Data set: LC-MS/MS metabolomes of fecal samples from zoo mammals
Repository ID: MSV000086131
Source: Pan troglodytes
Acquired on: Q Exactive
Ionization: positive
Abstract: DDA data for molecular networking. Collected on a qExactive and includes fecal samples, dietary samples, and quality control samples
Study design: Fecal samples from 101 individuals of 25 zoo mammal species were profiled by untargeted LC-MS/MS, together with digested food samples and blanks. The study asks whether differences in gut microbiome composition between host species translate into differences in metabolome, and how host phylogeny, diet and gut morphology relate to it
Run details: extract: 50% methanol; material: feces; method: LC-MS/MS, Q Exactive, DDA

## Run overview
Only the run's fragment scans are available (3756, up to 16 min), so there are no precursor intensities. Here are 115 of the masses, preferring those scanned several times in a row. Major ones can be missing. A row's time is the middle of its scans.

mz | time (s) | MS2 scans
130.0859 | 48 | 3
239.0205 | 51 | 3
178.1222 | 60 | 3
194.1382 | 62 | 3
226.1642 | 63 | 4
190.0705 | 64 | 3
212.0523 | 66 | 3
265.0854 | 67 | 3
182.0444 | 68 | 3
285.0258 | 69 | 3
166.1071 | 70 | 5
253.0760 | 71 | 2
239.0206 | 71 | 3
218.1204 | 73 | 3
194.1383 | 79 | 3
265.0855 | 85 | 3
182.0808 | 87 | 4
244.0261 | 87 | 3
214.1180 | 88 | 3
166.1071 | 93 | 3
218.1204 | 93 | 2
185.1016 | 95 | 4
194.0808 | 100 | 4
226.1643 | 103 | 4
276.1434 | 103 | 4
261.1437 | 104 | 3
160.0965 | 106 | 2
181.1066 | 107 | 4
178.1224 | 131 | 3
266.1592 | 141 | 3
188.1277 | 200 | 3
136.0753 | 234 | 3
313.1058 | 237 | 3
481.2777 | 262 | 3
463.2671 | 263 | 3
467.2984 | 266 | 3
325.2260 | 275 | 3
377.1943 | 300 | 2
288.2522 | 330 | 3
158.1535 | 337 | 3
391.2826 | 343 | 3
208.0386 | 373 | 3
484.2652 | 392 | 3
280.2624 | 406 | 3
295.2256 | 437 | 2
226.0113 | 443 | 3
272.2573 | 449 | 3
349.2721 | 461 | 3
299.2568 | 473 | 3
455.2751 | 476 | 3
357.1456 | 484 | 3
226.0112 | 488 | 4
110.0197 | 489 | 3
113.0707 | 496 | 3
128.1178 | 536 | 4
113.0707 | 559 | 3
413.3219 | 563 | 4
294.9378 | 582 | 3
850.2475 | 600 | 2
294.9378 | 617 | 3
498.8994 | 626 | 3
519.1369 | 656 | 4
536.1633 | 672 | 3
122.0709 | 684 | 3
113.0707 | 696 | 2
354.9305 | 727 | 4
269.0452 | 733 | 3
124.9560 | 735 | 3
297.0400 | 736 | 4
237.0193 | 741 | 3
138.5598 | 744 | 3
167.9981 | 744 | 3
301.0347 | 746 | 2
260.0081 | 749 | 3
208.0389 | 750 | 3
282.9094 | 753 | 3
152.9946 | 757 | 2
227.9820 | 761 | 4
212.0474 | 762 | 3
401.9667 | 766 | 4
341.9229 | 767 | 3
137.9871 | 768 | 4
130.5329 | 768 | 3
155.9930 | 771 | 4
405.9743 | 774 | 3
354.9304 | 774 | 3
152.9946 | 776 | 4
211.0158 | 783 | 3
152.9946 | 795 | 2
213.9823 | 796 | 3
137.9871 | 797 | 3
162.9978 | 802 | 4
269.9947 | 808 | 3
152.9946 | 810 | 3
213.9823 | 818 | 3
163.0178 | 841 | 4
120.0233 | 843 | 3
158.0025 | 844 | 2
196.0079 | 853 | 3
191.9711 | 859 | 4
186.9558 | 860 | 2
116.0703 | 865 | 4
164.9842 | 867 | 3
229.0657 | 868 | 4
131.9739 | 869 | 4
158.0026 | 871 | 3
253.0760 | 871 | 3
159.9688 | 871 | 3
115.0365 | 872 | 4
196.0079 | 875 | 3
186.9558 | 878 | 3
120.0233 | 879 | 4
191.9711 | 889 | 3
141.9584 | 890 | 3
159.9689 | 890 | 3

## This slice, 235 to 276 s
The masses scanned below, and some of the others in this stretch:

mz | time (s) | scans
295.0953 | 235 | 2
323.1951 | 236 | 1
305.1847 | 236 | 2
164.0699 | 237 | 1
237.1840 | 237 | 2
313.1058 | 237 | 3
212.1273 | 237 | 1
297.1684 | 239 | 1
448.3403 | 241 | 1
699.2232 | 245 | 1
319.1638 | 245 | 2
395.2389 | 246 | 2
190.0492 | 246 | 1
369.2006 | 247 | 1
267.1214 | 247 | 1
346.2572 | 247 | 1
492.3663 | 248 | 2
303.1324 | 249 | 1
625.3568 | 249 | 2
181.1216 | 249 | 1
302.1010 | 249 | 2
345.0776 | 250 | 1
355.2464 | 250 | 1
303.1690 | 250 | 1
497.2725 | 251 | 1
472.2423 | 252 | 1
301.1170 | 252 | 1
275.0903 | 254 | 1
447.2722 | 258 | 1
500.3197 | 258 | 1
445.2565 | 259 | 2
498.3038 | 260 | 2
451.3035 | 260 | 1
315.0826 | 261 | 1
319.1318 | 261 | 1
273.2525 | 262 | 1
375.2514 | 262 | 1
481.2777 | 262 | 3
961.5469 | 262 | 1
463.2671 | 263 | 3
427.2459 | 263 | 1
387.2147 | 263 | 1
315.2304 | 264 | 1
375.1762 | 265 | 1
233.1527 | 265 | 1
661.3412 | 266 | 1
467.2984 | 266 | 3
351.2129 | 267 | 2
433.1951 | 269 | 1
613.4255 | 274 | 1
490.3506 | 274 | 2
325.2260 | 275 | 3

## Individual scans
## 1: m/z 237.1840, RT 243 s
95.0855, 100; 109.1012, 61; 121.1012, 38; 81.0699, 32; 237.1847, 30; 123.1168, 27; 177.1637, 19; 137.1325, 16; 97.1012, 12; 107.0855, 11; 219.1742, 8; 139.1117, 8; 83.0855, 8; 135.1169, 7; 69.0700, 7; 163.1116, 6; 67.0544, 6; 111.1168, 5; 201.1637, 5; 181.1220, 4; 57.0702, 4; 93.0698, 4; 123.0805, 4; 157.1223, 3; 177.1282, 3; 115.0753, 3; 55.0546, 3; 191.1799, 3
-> C15H25O2+; most likely C15H24O2 as [M+H]+. No structure assigned. (p = 0.87).
Peak assignments:
  m/z 237.1847 C15H25O2+ precursor
  m/z 219.1742 C15H23O+ (H2O lost)
  m/z 201.1637 C15H21+ (2 H2O lost)
  m/z 181.1220 C11H17O2+ (C4H8 lost)
  m/z 177.1637 C13H21+ (C2H4O2 lost)
  m/z 163.1116 C11H15O+ (C4H10O lost)
  m/z 139.1117 C9H15O+ (C6H10O lost)
  m/z 137.1325 C10H17+
  m/z 135.1169 C10H15+
  m/z 123.1168 C9H15+
  m/z 121.1012 C9H13+
  m/z 111.1168 C8H15+
  m/z 109.1012 C8H13+
  m/z 107.0855 C8H11+
  m/z 97.1012 C7H13+
  m/z 95.0855 C7H11+
  m/z 83.0855 C6H11+
  m/z 81.0699 C6H9+
  m/z 69.0700 C5H9+
  m/z 67.0544 C5H7+
  m/z 57.0702 C4H9+

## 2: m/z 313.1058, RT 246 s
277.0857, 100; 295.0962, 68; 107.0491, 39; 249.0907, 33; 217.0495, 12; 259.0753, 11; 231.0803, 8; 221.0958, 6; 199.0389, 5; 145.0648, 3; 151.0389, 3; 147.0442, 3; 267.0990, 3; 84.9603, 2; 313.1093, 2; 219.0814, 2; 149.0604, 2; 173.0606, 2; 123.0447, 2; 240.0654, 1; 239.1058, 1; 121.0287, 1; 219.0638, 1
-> The ion is C18H17O5+. (p = 1.00).
Peak assignments:
  m/z 313.1093 C18H17O5+ precursor
  m/z 295.0962 C18H15O4+ (H2O lost)
  m/z 277.0857 C18H13O3+ (2 H2O lost)
  m/z 259.0753 C18H11O2+ (3 H2O lost)
  m/z 249.0907 C17H13O2+ (CH2O2 + H2O lost)
  m/z 231.0803 C17H11O+
  m/z 221.0958 C16H13O+ (C2H4O4 lost)
  m/z 217.0495 C12H9O4+ (C6H8O lost)
  m/z 199.0389 C12H7O3+
  m/z 107.0491 C7H7O+

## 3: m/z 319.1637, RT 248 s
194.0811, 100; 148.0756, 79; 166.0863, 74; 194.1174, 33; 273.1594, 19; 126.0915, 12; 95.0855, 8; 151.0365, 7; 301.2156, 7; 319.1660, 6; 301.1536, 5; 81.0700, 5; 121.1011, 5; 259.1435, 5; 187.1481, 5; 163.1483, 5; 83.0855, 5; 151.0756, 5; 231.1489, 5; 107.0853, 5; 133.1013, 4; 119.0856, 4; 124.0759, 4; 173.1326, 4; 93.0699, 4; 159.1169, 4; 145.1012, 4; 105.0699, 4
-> C17H23N2O4+; most likely C17H22N2O4 as [M+H]+. No structure assigned. (p = 0.90).
Peak assignments:
  m/z 319.1660 C17H23N2O4+ precursor
  m/z 273.1594 C16H21N2O2+ (CH2O2 lost)
  m/z 259.1435 C15H19N2O2+ (C2H4O2 lost)
  m/z 231.1489 C14H19N2O+ (C3H4O3 lost)
  m/z 194.1174 C11H16NO2+
  m/z 194.0811 C10H12NO3+
  m/z 187.1481 C14H19+
  m/z 173.1326 C13H17+
  m/z 166.0863 C9H12NO2+
  m/z 163.1483 C12H19+
  m/z 151.0756 C9H11O2+
  m/z 148.0756 C9H10NO+
  m/z 133.1013 C10H13+
  m/z 126.0915 C7H12NO+
  m/z 124.0759 C7H10NO+
  m/z 121.1011 C9H13+
  m/z 119.0856 C9H11+
  m/z 107.0853 C8H11+
  m/z 95.0855 C7H11+
  m/z 83.0855 C6H11+
  m/z 81.0700 C6H9+

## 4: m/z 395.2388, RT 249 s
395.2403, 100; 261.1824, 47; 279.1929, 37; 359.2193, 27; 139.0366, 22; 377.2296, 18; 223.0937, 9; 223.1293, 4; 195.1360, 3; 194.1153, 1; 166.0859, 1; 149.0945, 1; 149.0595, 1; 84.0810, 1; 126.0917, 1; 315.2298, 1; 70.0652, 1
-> C20H36NaO6+; most likely C20H36O6 as [M+Na]+. No structure assigned. (p = 0.98).
Peak assignments:
  m/z 395.2403 C20H36NaO6+ precursor
  m/z 377.2296 C20H34NaO5+ (H2O lost)
  m/z 279.1929 C15H28NaO3+
  m/z 261.1824 C15H26NaO2+
  m/z 223.0937 C10H16NaO4+
  m/z 195.1360 C10H20NaO2+
  m/z 139.0366 C5H8NaO3+

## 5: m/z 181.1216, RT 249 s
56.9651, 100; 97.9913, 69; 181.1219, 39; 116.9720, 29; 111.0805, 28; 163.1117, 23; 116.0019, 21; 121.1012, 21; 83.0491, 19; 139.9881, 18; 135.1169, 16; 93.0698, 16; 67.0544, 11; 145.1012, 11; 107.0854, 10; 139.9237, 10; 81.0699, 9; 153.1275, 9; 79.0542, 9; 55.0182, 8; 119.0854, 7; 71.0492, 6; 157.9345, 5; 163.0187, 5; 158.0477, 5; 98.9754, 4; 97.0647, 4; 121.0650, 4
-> The ion is C11H17O2+. Some main peaks are unassigned, so the spectrum may be mixed.

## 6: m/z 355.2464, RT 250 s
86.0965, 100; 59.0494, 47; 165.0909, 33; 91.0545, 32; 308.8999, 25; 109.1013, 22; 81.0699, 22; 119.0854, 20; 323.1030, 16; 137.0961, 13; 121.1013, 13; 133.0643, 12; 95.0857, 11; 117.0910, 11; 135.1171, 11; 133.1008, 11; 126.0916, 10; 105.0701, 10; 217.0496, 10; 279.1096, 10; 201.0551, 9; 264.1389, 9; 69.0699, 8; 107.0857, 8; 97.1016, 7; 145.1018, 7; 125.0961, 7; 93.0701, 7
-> By mass alone: 137.0961 C9H13O+, 135.1171 C10H15+, 133.1008 C10H13+, 133.0643 C9H9O+, 126.0916 C7H12NO+, 125.0961 C8H13O+, 121.1013 C9H13+, 119.0854 C9H11+, 117.0910 C6H13O2+, 109.1013 C8H13+, 107.0857 C8H11+, 105.0701 C8H9+, 97.1016 C7H13+, 95.0857 C7H11+, 93.0701 C7H9+, 91.0545 C7H7+, 86.0965 C5H12N+, 81.0699 C6H9+, 69.0699 C5H9+, 59.0494 C3H7O+.

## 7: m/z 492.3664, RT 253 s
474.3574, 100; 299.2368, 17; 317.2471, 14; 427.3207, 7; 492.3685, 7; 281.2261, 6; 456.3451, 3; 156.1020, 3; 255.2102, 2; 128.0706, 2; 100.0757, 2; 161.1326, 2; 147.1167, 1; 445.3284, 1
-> The ion is C29H50NO5+. (p = 0.96).
Peak assignments:
  m/z 492.3685 C29H50NO5+ precursor
  m/z 474.3574 C29H48NO4+ (H2O lost)
  m/z 427.3207 C28H43O3+
  m/z 317.2471 C21H33O2+
  m/z 299.2368 C21H31O+

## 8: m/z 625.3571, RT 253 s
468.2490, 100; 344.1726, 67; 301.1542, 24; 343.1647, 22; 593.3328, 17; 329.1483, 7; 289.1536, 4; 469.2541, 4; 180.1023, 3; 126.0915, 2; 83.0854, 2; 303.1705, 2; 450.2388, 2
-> C34H49N4O7+; most likely C34H48N4O7 as [M+H]+. No structure assigned. (p = 0.98). Likely class: Tetrapyrroles and derivatives.
Peak assignments:
  m/z 593.3328 C33H45N4O6+ (CH4O lost)
  m/z 468.2490 C26H34N3O5+
  m/z 344.1726 C19H24N2O4+•
  m/z 343.1647 C19H23N2O4+
  m/z 301.1542 C17H21N2O3+

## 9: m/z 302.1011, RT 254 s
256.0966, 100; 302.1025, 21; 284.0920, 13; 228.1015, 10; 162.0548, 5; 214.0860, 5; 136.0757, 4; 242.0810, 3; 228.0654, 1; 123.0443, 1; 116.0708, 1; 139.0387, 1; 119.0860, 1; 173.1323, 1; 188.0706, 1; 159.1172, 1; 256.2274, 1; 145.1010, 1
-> C16H16NO5+; most likely C16H15NO5 as [M+H]+. No structure assigned. (p = 0.72).
Peak assignments:
  m/z 302.1025 C16H16NO5+ precursor
  m/z 284.0920 C16H14NO4+ (H2O lost)
  m/z 256.0966 C15H14NO3+ (CH2O2 lost)
  m/z 228.1015 C14H14NO2+ (C2H2O3 lost)
  m/z 214.0860 C13H12NO2+ (C3H4O3 lost)
  m/z 162.0548 C9H8NO2+

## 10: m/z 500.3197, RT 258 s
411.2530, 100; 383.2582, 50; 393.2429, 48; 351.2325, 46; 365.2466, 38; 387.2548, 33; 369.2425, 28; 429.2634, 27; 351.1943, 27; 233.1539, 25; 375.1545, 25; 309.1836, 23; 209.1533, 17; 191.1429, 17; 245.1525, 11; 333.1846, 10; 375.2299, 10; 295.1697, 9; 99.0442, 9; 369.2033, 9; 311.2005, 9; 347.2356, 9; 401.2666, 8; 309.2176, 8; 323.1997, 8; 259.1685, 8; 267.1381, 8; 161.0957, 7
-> C26H46NO8+; most likely C26H42O8 as [M+NH4]+. No structure assigned. (p = 0.75).
Peak assignments:
  m/z 429.2634 C26H37O5+
  m/z 411.2530 C26H35O4+
  m/z 383.2582 C25H35O3+
  m/z 369.2425 C24H33O3+
  m/z 365.2466 C25H33O2+
  m/z 351.2325 C24H31O2+
  m/z 267.1381 C18H19O2+
  m/z 259.1685 C17H23O2+
  m/z 233.1539 C15H21O2+
  m/z 209.1533 C13H21O2+
  m/z 191.1429 C13H19O+
  m/z 161.0957 C11H13O+
  m/z 99.0442 C5H7O2+

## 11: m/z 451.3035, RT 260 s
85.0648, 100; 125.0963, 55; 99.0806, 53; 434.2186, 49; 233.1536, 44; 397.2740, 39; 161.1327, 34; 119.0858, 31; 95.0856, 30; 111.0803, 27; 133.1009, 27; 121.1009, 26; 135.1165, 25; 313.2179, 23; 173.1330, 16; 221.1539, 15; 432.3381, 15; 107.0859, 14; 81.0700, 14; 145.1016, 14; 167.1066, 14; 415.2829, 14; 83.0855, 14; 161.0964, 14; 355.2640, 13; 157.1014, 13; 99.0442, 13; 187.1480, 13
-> The ion is C26H43O6+. (p = 0.92).
Peak assignments:
  m/z 415.2829 C26H39O4+ (2 H2O lost)
  m/z 397.2740 C26H37O3+ (3 H2O lost)
  m/z 355.2640 C24H35O2+
  m/z 233.1536 C15H21O2+
  m/z 221.1539 C14H21O2+
  m/z 187.1480 C14H19+
  m/z 173.1330 C13H17+
  m/z 167.1066 C10H15O2+
  m/z 161.1327 C12H17+
  m/z 161.0964 C11H13O+
  m/z 157.1014 C12H13+
  m/z 145.1016 C11H13+
  m/z 135.1165 C10H15+
  m/z 133.1009 C10H13+
  m/z 125.0963 C8H13O+
  m/z 121.1009 C9H13+
  m/z 119.0858 C9H11+
  m/z 111.0803 C7H11O+
  m/z 107.0859 C8H11+
  m/z 99.0806 C6H11O+
  m/z 99.0442 C5H7O2+
  m/z 95.0856 C7H11+
  m/z 85.0648 C5H9O+
  m/z 83.0855 C6H11+
  m/z 81.0700 C6H9+

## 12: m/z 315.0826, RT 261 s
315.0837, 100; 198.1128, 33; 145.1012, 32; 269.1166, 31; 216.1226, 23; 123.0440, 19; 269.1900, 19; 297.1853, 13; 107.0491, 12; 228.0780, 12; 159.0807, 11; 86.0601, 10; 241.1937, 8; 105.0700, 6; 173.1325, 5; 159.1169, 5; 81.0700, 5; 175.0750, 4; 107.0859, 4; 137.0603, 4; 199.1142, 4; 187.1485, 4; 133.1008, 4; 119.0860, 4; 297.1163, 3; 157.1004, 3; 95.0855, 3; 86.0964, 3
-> Tentative composition C15H16NaO6+. This spectrum alone may not be enough to confirm it.

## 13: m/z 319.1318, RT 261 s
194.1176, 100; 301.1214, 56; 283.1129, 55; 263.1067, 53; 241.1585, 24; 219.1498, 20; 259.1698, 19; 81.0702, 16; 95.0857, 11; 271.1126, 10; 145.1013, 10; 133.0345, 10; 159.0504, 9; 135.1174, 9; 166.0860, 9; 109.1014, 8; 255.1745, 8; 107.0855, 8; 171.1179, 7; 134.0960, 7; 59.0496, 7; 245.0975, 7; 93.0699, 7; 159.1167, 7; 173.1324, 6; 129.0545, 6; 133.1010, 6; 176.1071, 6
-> The ion is C21H19O3+. A better scan would help confirm this.

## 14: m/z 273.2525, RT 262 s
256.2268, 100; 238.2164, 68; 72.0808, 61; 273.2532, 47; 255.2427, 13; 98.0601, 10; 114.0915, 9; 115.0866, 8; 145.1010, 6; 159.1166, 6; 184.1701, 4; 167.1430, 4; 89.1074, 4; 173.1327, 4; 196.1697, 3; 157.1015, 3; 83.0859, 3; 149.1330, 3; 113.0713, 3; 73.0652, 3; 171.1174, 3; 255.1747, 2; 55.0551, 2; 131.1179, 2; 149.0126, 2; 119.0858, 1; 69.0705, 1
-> Level 3: related to the [M+H]+ ion of 3-hydroxylauroyl putrescine, CCCCCCCCCC(O)CC(=O)NCCCCN, with -CH2 (-14.0157 Da). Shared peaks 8, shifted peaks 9. So [M+H]+ of C15H32N2O2. Likely change: one CH2 fewer (demethylated form or lower homolog).
Peak assignments:
  m/z 273.2532 C15H33N2O2+ precursor
  m/z 256.2268 C15H30NO2+ (NH3 lost)
  m/z 255.2427 C15H31N2O+ (H2O lost)
  m/z 238.2164 C15H28NO+ (H2O + NH3 lost)
  m/z 196.1697 C12H22NO+
  m/z 184.1701 C11H22NO+ (C4H11NO lost)
  m/z 149.1330 C11H17+
  m/z 131.1179 C6H15N2O+
  m/z 115.0866 C5H11N2O+
  m/z 114.0915 C6H12NO+
  m/z 98.0601 C5H8NO+
  m/z 89.1074 C4H13N2+
  m/z 83.0859 C6H11+
  m/z 73.0652 C4H9O+
  m/z 72.0808 C4H10N+
  m/z 69.0705 C5H9+
  m/z 55.0551 C4H7+

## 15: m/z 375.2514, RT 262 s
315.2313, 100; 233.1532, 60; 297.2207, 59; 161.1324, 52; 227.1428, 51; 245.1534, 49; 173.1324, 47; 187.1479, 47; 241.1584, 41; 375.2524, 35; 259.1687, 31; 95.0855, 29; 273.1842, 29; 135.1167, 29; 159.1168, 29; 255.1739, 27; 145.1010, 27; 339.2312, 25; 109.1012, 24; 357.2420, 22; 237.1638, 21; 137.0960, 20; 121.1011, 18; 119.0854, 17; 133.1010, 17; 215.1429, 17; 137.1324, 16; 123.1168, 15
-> The ion is C23H35O4+. (p = 0.98).
Peak assignments:
  m/z 375.2524 C23H35O4+ precursor
  m/z 357.2420 C23H33O3+ (H2O lost)
  m/z 339.2312 C23H31O2+ (2 H2O lost)
  m/z 315.2313 C21H31O2+ (C2H4O2 lost)
  m/z 297.2207 C21H29O+ (C2H6O3 lost)
  m/z 273.1842 C18H25O2+
  m/z 259.1687 C17H23O2+
  m/z 255.1739 C18H23O+
  m/z 245.1534 C16H21O2+
  m/z 241.1584 C17H21O+
  m/z 233.1532 C15H21O2+
  m/z 227.1428 C16H19O+
  m/z 215.1429 C15H19O+
  m/z 187.1479 C14H19+
  m/z 173.1324 C13H17+
  m/z 161.1324 C12H17+
  m/z 159.1168 C12H15+
  m/z 145.1010 C11H13+
  m/z 137.1324 C10H17+
  m/z 137.0960 C9H13O+
  m/z 135.1167 C10H15+
  m/z 133.1010 C10H13+
  m/z 123.1168 C9H15+
  m/z 121.1011 C9H13+
  m/z 119.0854 C9H11+
  m/z 109.1012 C8H13+
  m/z 95.0855 C7H11+

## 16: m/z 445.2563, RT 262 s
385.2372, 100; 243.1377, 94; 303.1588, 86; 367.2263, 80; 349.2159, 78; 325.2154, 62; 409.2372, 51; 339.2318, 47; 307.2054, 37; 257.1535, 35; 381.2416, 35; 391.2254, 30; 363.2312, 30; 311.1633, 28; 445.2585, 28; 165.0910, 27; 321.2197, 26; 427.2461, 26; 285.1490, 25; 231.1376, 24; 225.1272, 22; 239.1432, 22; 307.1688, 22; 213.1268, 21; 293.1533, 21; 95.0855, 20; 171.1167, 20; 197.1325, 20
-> The ion is C26H37O6+. (p = 1.00).
Peak assignments:
  m/z 445.2585 C26H37O6+ precursor
  m/z 409.2372 C26H33O4+ (2 H2O lost)
  m/z 391.2254 C26H31O3+ (3 H2O lost)
  m/z 385.2372 C24H33O4+ (C2H4O2 lost)
  m/z 381.2416 C25H33O3+ (CH2O2 + H2O lost)
  m/z 367.2263 C24H31O3+ (C2H6O3 lost)
  m/z 363.2312 C25H31O2+
  m/z 349.2159 C24H29O2+
  m/z 339.2318 C23H31O2+
  m/z 325.2154 C22H29O2+
  m/z 311.1633 C20H23O3+
  m/z 307.2054 C22H27O+
  m/z 303.1588 C18H23O4+
  m/z 285.1490 C18H21O3+
  m/z 257.1535 C17H21O2+
  m/z 243.1377 C16H19O2+
  m/z 239.1432 C17H19O+
  m/z 231.1376 C15H19O2+
  m/z 225.1272 C16H17O+
  m/z 213.1268 C15H17O+
  m/z 197.1325 C15H17+
  m/z 171.1167 C13H15+
  m/z 165.0910 C10H13O2+
  m/z 95.0855 C7H11+

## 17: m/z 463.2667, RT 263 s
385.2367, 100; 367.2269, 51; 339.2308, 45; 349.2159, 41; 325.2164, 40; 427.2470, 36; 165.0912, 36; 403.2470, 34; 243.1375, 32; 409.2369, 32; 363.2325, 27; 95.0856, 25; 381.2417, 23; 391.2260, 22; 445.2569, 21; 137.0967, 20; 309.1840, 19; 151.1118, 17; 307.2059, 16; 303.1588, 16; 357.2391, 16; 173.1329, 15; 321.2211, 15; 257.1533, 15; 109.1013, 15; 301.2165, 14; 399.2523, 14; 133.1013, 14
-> The ion is C26H39O7+. (p = 0.96).
Peak assignments:
  m/z 427.2470 C26H35O5+ (2 H2O lost)
  m/z 409.2369 C26H33O4+ (3 H2O lost)
  m/z 403.2470 C24H35O5+ (C2H4O2 lost)
  m/z 399.2523 C25H35O4+ (CH2O2 + H2O lost)
  m/z 391.2260 C26H31O3+
  m/z 385.2367 C24H33O4+ (C2H6O3 lost)
  m/z 381.2417 C25H33O3+
  m/z 367.2269 C24H31O3+
  m/z 363.2325 C25H31O2+
  m/z 349.2159 C24H29O2+
  m/z 339.2308 C23H31O2+
  m/z 325.2164 C22H29O2+
  m/z 321.2211 C23H29O+
  m/z 303.1588 C18H23O4+
  m/z 301.2165 C20H29O2+
  m/z 257.1533 C17H21O2+
  m/z 243.1375 C16H19O2+
  m/z 173.1329 C13H17+
  m/z 165.0912 C10H13O2+
  m/z 151.1118 C10H15O+
  m/z 137.0967 C9H13O+
  m/z 133.1013 C10H13+
  m/z 109.1013 C8H13+
  m/z 95.0856 C7H11+

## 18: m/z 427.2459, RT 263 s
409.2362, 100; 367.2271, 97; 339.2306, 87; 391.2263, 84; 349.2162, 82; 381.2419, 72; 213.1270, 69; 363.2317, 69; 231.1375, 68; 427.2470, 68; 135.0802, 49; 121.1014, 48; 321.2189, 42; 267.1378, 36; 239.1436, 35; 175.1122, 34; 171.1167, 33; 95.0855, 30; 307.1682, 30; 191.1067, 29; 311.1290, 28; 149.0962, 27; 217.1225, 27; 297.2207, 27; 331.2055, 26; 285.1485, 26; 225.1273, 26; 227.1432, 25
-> The ion is C26H35O5+. (p = 1.00).
Peak assignments:
  m/z 427.2470 C26H35O5+ precursor
  m/z 409.2362 C26H33O4+ (H2O lost)
  m/z 391.2263 C26H31O3+ (2 H2O lost)
  m/z 381.2419 C25H33O3+ (CH2O2 lost)
  m/z 367.2271 C24H31O3+ (C2H4O2 lost)
  m/z 363.2317 C25H31O2+ (CH2O2 + H2O lost)
  m/z 349.2162 C24H29O2+ (C2H6O3 lost)
  m/z 331.2055 C24H27O+
  m/z 307.1682 C21H23O2+
  m/z 297.2207 C21H29O+
  m/z 285.1485 C18H21O3+
  m/z 267.1378 C18H19O2+
  m/z 239.1436 C17H19O+
  m/z 231.1375 C15H19O2+
  m/z 227.1432 C16H19O+
  m/z 225.1273 C16H17O+
  m/z 217.1225 C14H17O2+
  m/z 213.1270 C15H17O+
  m/z 191.1067 C12H15O2+
  m/z 175.1122 C12H15O+
  m/z 171.1167 C13H15+
  m/z 149.0962 C10H13O+
  m/z 135.0802 C9H11O+
  m/z 121.1014 C9H13+
  m/z 95.0855 C7H11+

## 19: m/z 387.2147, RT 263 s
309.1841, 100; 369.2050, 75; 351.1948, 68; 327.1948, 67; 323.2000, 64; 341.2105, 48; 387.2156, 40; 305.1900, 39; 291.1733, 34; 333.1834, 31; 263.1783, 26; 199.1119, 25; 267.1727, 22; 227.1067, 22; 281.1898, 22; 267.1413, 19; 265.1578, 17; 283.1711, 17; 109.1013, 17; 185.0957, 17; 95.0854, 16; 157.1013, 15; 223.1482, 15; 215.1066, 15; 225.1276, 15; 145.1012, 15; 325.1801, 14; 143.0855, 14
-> The ion is C23H31O5+. (p = 1.00).
Peak assignments:
  m/z 387.2156 C23H31O5+ precursor
  m/z 369.2050 C23H29O4+ (H2O lost)
  m/z 351.1948 C23H27O3+ (2 H2O lost)
  m/z 341.2105 C22H29O3+ (CH2O2 lost)
  m/z 327.1948 C21H27O3+ (C2H4O2 lost)
  m/z 325.1801 C21H25O3+ (C2H6O2 lost)
  m/z 323.2000 C22H27O2+ (CH2O2 + H2O lost)
  m/z 309.1841 C21H25O2+ (C2H6O3 lost)
  m/z 305.1900 C22H25O+
  m/z 281.1898 C20H25O+
  m/z 265.1578 C19H21O+
  m/z 227.1067 C15H15O2+
  m/z 225.1276 C16H17O+
  m/z 223.1482 C17H19+
  m/z 215.1066 C14H15O2+
  m/z 199.1119 C14H15O+
  m/z 185.0957 C13H13O+
  m/z 157.1013 C12H13+
  m/z 145.1012 C11H13+
  m/z 143.0855 C11H11+
  m/z 109.1013 C8H13+
  m/z 95.0854 C7H11+

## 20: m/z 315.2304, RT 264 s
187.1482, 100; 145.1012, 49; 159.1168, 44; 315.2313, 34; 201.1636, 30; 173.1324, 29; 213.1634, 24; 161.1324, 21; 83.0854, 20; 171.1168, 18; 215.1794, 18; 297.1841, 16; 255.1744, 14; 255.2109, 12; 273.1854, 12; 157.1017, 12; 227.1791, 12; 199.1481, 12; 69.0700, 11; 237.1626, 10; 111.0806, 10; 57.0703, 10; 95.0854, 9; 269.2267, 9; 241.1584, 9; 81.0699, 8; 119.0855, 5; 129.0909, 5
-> The ion is C21H31O2+. (p = 0.99).
Peak assignments:
  m/z 315.2313 C21H31O2+ precursor
  m/z 273.1854 C18H25O2+ (C3H6 lost)
  m/z 269.2267 C20H29+ (CH2O2 lost)
  m/z 255.2109 C19H27+ (C2H4O2 lost)
  m/z 255.1744 C18H23O+ (C3H8O lost)
  m/z 241.1584 C17H21O+ (C4H10O lost)
  m/z 227.1791 C17H23+ (C4H8O2 lost)
  m/z 215.1794 C16H23+
  m/z 213.1634 C16H21+
  m/z 201.1636 C15H21+
  m/z 199.1481 C15H19+
  m/z 187.1482 C14H19+
  m/z 173.1324 C13H17+
  m/z 171.1168 C13H15+
  m/z 161.1324 C12H17+
  m/z 159.1168 C12H15+
  m/z 157.1017 C12H13+
  m/z 145.1012 C11H13+
  m/z 129.0909 C7H13O2+
  m/z 119.0855 C9H11+
  m/z 111.0806 C7H11O+
  m/z 95.0854 C7H11+
  m/z 83.0854 C6H11+
  m/z 81.0699 C6H9+
  m/z 69.0700 C5H9+
  m/z 57.0703 C4H9+

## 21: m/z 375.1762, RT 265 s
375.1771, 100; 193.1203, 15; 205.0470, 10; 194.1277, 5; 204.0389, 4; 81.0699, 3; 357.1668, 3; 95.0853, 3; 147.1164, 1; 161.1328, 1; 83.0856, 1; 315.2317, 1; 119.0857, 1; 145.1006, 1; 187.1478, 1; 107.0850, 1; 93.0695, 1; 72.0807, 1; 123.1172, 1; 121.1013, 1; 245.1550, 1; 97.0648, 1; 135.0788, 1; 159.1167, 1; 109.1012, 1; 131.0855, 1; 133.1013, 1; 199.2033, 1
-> Tentative composition C19H28NaO6+. (p = 0.89).
Peak assignments:
  m/z 375.1771 C19H28NaO6+ precursor
  m/z 357.1668 C19H26NaO5+ (H2O lost)
  m/z 205.0470 C9H10NaO4+
  m/z 204.0389 C9H9NaO4+•
  m/z 193.1203 C10H18NaO2+
  m/z 187.1478 C14H19+
  m/z 161.1328 C12H17+
  m/z 159.1167 C12H15+
  m/z 147.1164 C11H15+
  m/z 145.1006 C11H13+
  m/z 135.0788 C7H12NaO+
  m/z 133.1013 C10H13+
  m/z 131.0855 C10H11+
  m/z 123.1172 C9H15+
  m/z 121.1013 C9H13+
  m/z 119.0857 C9H11+
  m/z 109.1012 C8H13+
  m/z 107.0850 C8H11+
  m/z 97.0648 C6H9O+
  m/z 95.0853 C7H11+
  m/z 93.0695 C7H9+
  m/z 83.0856 C6H11+
  m/z 81.0699 C6H9+

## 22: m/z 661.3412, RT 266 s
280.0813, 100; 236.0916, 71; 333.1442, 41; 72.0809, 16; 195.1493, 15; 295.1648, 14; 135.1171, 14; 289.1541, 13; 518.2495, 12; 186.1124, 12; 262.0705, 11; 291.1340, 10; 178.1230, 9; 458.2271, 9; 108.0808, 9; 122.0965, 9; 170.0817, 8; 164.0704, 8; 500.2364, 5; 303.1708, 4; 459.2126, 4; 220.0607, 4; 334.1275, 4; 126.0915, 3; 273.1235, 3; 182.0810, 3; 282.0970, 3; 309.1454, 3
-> By mass alone: 135.1171 C10H15+, 122.0965 C8H12N+, 108.0808 C7H10N+, 72.0809 C4H10N+.

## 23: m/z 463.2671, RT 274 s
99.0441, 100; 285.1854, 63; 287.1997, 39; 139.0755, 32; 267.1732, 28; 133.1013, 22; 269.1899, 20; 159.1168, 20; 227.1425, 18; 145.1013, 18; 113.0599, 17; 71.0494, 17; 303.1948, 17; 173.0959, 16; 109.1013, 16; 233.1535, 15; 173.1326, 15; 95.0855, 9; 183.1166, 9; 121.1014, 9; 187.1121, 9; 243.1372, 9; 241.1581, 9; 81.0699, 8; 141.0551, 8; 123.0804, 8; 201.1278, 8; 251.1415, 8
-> Tentative composition C26H39O7+. (p = 0.84).
Peak assignments:
  m/z 303.1948 C19H27O3+
  m/z 287.1997 C19H27O2+
  m/z 285.1854 C19H25O2+
  m/z 269.1899 C19H25O+
  m/z 243.1372 C16H19O2+
  m/z 241.1581 C17H21O+
  m/z 233.1535 C15H21O2+
  m/z 227.1425 C16H19O+
  m/z 201.1278 C14H17O+
  m/z 187.1121 C13H15O+
  m/z 183.1166 C14H15+
  m/z 173.1326 C13H17+
  m/z 173.0959 C12H13O+
  m/z 159.1168 C12H15+
  m/z 145.1013 C11H13+
  m/z 141.0551 C7H9O3+
  m/z 139.0755 C8H11O2+
  m/z 133.1013 C10H13+
  m/z 123.0804 C8H11O+
  m/z 121.1014 C9H13+
  m/z 113.0599 C6H9O2+
  m/z 109.1013 C8H13+
  m/z 99.0441 C5H7O2+
  m/z 95.0855 C7H11+
  m/z 81.0699 C6H9+
  m/z 71.0494 C4H7O+
Structure candidates for C26H38O7 [M+H]+, most likely first:
  Retinyl beta-glucuronide, CC(C=CC1=C(C)CCCC1(C)C)=CC=CC(C)=CCOC1OC(C(=O)O)C(O)C(O)C1O 0.07
  Terretonin N, C=C1C(O)C2C(C)(CC(O)C3C(C)(C)C(OC(C)=O)CCC32C)C2C(=O)OC(C)C(=O)C12C 0.04
  something else 0.89

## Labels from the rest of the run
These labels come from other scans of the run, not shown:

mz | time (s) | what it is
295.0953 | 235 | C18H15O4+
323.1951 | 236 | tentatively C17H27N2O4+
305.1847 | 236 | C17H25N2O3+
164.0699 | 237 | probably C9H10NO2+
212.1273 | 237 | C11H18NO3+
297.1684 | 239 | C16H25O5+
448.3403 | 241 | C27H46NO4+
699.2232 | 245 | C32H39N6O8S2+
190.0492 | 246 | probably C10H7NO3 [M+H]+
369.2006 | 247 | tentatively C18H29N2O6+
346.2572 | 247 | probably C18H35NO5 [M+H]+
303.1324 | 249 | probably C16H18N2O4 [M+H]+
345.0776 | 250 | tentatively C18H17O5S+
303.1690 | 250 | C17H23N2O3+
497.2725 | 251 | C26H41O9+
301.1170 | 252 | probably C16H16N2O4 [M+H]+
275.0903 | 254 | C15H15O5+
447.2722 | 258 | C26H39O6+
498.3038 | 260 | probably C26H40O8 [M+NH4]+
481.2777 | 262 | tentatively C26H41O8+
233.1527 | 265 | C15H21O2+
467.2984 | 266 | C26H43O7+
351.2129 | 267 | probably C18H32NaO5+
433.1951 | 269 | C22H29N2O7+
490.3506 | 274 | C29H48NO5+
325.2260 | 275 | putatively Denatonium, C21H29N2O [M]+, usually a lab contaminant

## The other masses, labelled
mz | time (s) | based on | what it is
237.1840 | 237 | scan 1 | probably C15H24O2 [M+H]+
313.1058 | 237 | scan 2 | C18H17O5+
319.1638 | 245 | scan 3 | probably C17H22N2O4 [M+H]+
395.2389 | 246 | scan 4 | probably C20H36O6 [M+Na]+
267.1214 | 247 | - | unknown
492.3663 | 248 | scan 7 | C29H50NO5+
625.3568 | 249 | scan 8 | probably C34H48N4O7 [M+H]+
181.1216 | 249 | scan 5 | probably C11H17O2+ (the spectrum may be mixed)
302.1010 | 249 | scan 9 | probably C16H15NO5 [M+H]+
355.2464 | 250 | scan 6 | unknown
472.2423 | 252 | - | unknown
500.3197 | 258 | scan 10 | probably C26H42O8 [M+NH4]+
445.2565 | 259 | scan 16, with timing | probably [M+H-2H2O]+ of the molecule that gives 498.3038 (C26H40O8)
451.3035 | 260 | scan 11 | C26H43O6+
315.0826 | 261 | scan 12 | tentatively C15H16NaO6+
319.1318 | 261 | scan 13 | probably C21H19O3+
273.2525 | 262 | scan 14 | probably C15H32N2O2 [M+H]+
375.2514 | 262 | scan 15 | C23H35O4+
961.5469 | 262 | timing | probably [2M+H]+ of the molecule that gives 498.3038 (C26H40O8)
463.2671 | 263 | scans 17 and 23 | C26H39O7+
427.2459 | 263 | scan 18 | C26H35O5+
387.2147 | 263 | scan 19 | C23H31O5+
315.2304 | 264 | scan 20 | C21H31O2+
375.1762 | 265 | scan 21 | tentatively C19H28NaO6+
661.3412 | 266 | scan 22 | unknown
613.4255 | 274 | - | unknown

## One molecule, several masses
- At 260 s, 3 masses probably come from one molecule, C26H40O8: 498.3038 [M+NH4]+, 445.2565 [M+H-2H2O]+ and 961.5469 [2M+H]+.